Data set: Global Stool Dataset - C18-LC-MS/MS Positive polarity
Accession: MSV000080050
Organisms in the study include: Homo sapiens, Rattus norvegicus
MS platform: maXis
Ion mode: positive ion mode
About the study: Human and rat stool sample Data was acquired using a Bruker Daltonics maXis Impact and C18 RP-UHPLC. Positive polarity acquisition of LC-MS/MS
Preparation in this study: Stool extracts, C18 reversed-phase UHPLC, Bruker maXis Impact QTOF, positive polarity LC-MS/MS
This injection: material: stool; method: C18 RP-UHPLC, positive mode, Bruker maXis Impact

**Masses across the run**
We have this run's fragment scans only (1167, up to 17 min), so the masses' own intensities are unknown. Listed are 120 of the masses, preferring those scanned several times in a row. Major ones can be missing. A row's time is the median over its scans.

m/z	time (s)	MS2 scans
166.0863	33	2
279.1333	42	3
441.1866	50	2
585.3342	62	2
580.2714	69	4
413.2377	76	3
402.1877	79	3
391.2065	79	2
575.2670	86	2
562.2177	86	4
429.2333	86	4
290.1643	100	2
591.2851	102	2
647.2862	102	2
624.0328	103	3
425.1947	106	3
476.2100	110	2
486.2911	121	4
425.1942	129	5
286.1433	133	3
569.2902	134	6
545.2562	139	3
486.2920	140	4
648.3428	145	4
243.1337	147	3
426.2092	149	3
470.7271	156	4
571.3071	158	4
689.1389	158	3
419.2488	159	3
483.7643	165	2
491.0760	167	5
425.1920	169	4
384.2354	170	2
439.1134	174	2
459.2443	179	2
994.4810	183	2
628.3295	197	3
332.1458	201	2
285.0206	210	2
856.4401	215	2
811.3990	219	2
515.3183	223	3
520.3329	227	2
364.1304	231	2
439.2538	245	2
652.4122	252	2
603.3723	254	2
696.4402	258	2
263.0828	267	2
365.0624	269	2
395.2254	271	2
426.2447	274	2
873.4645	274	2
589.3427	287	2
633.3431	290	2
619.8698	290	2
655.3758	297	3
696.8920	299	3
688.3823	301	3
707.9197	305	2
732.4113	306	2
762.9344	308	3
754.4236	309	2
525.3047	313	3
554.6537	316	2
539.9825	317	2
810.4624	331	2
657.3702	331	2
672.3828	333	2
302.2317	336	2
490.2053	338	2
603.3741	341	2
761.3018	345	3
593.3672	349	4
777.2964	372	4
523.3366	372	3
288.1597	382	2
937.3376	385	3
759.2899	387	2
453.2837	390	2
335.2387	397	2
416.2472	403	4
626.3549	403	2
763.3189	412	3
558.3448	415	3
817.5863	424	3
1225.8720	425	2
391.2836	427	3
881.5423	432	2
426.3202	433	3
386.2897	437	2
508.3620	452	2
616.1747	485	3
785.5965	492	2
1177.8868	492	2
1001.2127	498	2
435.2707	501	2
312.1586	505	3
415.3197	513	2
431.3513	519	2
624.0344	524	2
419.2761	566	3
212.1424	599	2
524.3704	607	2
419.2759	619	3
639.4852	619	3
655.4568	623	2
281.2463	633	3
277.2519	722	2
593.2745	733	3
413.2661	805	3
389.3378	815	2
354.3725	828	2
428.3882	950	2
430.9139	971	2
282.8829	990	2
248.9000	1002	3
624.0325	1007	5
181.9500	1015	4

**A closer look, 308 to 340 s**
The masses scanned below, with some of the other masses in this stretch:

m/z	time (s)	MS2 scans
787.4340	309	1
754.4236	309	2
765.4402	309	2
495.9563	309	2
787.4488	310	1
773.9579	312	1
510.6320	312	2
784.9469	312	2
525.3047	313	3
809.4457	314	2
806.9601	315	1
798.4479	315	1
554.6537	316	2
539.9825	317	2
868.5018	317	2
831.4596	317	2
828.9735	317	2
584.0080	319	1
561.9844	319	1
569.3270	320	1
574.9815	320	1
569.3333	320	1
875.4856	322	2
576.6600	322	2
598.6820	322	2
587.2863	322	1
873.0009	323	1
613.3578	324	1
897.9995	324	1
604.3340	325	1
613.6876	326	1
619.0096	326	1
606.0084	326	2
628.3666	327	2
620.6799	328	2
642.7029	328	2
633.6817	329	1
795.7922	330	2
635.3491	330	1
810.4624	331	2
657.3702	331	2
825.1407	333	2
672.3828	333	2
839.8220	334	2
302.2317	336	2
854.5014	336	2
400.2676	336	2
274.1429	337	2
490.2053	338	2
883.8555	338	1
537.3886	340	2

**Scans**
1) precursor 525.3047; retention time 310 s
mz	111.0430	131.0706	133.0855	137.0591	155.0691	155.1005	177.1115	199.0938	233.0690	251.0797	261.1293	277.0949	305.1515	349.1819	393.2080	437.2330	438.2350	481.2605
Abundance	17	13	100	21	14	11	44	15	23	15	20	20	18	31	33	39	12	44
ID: Low-mass fragments fit 131.0706 C6H11O3+.

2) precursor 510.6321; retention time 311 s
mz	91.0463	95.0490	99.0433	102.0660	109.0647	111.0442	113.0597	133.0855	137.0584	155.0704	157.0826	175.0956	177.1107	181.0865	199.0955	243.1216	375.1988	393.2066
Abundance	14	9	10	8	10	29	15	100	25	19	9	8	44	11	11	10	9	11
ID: Low-mass fragments fit 155.0704 C8H11O3+, 113.0597 C6H9O2+, 111.0442 C6H7O2+, 109.0647 C7H9O+, 95.0490 C6H7O+.

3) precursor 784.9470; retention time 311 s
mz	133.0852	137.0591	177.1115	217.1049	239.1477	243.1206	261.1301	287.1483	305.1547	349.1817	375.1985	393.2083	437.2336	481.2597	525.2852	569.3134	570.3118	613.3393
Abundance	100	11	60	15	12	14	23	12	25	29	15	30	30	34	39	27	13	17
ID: No confident match or formula.

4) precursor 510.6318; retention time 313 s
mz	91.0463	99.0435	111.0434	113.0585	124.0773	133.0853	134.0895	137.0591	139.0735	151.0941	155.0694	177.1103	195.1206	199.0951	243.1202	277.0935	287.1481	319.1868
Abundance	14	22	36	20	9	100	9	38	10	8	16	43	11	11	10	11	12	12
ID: No confident match or formula.

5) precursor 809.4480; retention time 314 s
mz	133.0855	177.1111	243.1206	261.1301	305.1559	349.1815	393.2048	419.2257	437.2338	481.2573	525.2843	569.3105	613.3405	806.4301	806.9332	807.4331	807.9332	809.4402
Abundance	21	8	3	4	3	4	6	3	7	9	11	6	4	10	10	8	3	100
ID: No confident match or formula.

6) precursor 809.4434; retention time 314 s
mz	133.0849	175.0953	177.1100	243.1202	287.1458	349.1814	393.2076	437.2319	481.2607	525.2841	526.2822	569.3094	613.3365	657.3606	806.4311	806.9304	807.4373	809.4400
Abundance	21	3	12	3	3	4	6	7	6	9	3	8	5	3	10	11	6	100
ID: Unassigned.

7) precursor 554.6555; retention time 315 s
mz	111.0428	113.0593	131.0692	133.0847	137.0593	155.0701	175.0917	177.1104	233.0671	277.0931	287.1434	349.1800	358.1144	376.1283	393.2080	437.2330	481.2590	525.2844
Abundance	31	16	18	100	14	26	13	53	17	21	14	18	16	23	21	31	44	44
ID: Low-mass fragments fit 155.0701 C8H11O3+.

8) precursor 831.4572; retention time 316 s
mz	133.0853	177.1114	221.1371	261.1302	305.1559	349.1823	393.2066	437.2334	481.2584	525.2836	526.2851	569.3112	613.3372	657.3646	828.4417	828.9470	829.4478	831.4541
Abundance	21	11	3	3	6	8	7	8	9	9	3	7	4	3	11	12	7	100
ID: Unassigned.

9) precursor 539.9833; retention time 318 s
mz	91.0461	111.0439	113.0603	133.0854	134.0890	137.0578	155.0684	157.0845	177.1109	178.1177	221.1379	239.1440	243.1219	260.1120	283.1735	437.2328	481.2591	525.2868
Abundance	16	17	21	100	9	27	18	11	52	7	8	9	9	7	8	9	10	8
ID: Low-mass fragments fit 113.0603 C6H9O2+, 111.0439 C6H7O2+.

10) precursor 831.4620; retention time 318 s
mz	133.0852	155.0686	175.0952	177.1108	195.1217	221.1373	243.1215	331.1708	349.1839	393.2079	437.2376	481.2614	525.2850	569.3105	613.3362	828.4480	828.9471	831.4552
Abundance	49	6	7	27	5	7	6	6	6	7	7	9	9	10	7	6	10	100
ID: Unassigned.

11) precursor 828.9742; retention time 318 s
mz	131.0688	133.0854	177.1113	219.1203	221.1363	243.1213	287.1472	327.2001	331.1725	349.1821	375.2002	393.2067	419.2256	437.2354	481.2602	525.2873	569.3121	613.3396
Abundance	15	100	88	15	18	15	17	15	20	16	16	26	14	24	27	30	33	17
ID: Unassigned.

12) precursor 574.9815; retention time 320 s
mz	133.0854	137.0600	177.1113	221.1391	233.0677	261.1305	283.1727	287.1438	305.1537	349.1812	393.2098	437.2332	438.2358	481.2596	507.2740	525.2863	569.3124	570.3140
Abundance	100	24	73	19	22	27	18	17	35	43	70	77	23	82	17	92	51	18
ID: Low-mass fragments fit 137.0600 C8H9O2+.

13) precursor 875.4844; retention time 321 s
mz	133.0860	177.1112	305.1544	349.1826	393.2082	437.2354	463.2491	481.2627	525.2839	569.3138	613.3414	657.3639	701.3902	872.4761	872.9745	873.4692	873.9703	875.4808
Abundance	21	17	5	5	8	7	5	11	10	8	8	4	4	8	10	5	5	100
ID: Low-mass fragments fit 133.0860 C6H13O3+.

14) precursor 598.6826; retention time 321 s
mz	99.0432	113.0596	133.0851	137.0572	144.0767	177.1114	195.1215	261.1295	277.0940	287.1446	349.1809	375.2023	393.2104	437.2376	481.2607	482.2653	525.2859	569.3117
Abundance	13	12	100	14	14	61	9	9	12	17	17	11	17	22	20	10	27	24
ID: Low-mass fragments fit 113.0596 C6H9O2+.

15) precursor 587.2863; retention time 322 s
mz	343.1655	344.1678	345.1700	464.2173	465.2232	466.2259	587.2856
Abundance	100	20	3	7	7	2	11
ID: Likely formula C33H38N4O6 ([M+H]+, ion C33H39N4O6+). Likely class: Tetrapyrroles and derivatives.
Possible structures for C33H38N4O6 [M+H]+ (probability):
C=CC1=C(C)C(Cc2[nH]c(C=C3N=C(CC4NC(=O)C(C)=C4C=C)C(C)=C3CCC(=O)O)c(CCC(=O)O)c2C)NC1=O (in silico): 13%
not listed: 87%

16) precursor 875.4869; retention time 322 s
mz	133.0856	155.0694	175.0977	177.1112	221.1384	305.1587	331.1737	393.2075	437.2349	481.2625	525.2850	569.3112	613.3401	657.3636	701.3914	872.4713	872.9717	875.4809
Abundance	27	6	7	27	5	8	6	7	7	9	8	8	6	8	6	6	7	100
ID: No confident match or formula.

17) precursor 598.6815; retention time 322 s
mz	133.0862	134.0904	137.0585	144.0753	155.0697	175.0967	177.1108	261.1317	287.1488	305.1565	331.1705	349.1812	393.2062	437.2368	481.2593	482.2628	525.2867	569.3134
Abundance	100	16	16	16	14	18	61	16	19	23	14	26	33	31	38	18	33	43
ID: Low-mass fragments fit 133.0862 C6H13O3+.

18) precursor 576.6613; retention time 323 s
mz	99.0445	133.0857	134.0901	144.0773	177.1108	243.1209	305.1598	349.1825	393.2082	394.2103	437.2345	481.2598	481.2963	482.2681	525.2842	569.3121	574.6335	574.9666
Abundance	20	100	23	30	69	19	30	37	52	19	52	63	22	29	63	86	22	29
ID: Low-mass fragments fit 133.0857 C6H13O3+, 99.0445 C5H7O2+.

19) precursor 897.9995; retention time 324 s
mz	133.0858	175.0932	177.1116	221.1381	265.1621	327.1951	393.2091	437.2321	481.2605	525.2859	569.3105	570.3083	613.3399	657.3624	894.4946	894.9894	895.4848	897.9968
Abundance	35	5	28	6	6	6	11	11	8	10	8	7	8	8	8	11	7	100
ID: Low-mass fragments fit 133.0858 C6H13O3+.

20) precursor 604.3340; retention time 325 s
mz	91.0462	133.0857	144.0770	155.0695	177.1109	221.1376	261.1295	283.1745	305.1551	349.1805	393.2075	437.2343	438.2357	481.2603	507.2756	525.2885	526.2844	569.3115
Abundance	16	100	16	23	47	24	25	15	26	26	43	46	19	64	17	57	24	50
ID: Precursor loses C6H6 to 526.2844. Low-mass fragments fit 133.0857 C6H13O3+.

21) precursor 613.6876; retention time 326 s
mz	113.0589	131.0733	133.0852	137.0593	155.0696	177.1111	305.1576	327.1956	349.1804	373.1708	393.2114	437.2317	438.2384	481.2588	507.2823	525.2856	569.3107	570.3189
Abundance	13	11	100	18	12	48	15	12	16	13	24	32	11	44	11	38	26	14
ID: Not annotated.

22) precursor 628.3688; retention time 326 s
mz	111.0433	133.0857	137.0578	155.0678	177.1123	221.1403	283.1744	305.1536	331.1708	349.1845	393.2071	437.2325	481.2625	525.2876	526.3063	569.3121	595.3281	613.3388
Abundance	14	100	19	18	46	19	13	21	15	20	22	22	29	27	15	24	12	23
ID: Low-mass fragments fit 133.0857 C6H13O3+.

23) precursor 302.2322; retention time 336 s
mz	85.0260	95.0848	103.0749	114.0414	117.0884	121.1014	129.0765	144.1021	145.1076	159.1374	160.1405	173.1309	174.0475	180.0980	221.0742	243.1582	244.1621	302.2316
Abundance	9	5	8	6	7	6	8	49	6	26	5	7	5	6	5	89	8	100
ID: Precursor loses C3H9N to 243.1582. Tentatively the lipid CAR 9:0 (C16H31NO4, [M+H]+). This scan alone may not settle the call.

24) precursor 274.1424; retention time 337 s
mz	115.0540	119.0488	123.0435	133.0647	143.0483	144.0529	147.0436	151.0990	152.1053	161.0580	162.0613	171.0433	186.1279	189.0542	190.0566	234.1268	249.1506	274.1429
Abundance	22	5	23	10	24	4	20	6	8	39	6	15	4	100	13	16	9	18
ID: Composition C16H20NO3+; not identified further.

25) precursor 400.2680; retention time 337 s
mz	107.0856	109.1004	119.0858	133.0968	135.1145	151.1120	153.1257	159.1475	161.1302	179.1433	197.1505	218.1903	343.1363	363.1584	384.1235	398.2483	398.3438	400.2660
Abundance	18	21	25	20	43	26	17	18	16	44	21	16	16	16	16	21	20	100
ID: Tentative composition C21H38NO6+. Some main peaks are unassigned, so the spectrum may be mixed.

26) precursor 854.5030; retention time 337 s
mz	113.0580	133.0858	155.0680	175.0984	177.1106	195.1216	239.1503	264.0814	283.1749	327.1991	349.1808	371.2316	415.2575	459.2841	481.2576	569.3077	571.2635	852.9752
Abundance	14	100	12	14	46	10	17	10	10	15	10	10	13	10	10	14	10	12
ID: Tentative composition C48H72NO12+.

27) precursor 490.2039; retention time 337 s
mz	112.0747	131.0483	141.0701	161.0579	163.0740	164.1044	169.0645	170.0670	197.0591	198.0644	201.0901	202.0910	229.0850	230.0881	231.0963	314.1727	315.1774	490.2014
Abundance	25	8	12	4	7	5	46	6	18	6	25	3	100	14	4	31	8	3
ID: Precursor loses C6H8O6 to 314.1727. Likely formula C25H31NO9 ([M+H]+, ion C25H32NO9+).
Possible structures for C25H31NO9 [M+H]+ (probability):
COc1cc(C=CC=CC=CC(=O)N2CCCCC2)ccc1OC1OC(C(=O)O)C(O)C(O)C1O (in silico): 15%
not listed: 85%

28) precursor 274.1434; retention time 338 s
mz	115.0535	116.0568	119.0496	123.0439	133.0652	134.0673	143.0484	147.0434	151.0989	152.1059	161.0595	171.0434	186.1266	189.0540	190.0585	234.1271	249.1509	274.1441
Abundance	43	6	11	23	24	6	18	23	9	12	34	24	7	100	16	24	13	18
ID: [M+H]+ of C16H19NO3; best candidate, uncertain: O=C(C=CC=Cc1ccc(O)c(O)c1)N1CCCCC1.
Possible structures for C16H19NO3 [M+H]+ (probability):
O=C(C=CC=Cc1ccc(O)c(O)c1)N1CCCCC1: 64%
O=C(C=CC=Cc1cccc(O)c1O)N1CCCCC1 (in silico): 3%
not listed: 33%

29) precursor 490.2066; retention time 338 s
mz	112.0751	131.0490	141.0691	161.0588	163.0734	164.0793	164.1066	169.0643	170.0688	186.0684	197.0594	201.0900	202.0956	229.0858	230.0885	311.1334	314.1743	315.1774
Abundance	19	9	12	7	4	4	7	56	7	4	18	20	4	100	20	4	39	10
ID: Precursor loses C6H8O6 to 314.1743. Likely formula C25H31NO9 ([M+H]+, ion C25H32NO9+).
Possible structures for C25H31NO9 [M+H]+ (probability):
COc1cc(C=CC=CC=CC(=O)N2CCCCC2)ccc1OC1OC(C(=O)O)C(O)C(O)C1O (in silico): 15%
not listed: 85%

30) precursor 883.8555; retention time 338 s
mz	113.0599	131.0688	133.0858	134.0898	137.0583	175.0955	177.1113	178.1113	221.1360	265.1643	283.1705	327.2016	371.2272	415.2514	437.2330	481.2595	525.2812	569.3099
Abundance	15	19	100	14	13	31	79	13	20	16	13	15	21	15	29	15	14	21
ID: Low-mass fragments fit 133.0858 C6H13O3+, 113.0599 C6H9O2+.

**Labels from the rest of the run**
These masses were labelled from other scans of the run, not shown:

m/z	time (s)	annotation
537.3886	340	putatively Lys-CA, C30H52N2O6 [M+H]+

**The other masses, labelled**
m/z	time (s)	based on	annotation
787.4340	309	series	likely an ethoxylated polymer, one of a series with steps of C2H4O
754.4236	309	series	likely an ethoxylated polymer, one of a series with steps of C2H4O
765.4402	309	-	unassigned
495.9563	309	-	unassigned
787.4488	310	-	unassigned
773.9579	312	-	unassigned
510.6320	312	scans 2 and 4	unassigned
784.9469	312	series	likely an ethoxylated polymer, one of a series with steps of C2H4O
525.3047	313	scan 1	unassigned
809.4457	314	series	likely an ethoxylated polymer, one of a series with steps of C2H4O
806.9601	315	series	likely an ethoxylated polymer, one of a series with steps of C2H4O
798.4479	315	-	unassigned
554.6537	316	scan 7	unassigned
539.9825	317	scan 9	unassigned
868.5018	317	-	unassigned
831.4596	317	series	likely an ethoxylated polymer, one of a series with steps of C2H4O
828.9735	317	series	likely an ethoxylated polymer, one of a series with steps of C2H4O
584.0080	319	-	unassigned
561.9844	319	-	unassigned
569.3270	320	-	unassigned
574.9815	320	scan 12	unassigned
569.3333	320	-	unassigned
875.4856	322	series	likely an ethoxylated polymer, one of a series with steps of C2H4O
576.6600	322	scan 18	unassigned
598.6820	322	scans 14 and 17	unassigned
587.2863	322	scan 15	probably C33H38N4O6 [M+H]+
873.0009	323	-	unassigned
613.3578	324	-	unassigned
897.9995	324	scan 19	unassigned
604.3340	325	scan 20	unassigned
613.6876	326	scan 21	unassigned
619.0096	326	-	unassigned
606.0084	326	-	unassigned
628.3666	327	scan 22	unassigned
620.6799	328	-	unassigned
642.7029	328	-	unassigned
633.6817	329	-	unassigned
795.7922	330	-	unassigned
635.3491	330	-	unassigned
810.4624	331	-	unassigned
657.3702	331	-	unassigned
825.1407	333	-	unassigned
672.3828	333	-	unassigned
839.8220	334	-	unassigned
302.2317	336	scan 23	tentatively CAR 9:0, C16H31NO4 [M+H]+
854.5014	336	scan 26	tentatively C48H72NO12+
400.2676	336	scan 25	tentatively C21H38NO6+ (the spectrum may be mixed)
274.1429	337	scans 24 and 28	tentatively O=C(C=CC=Cc1ccc(O)c(O)c1)N1CCCCC1, C16H19NO3 [M+H]+
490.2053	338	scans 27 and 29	probably C25H31NO9 [M+H]+
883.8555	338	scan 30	unassigned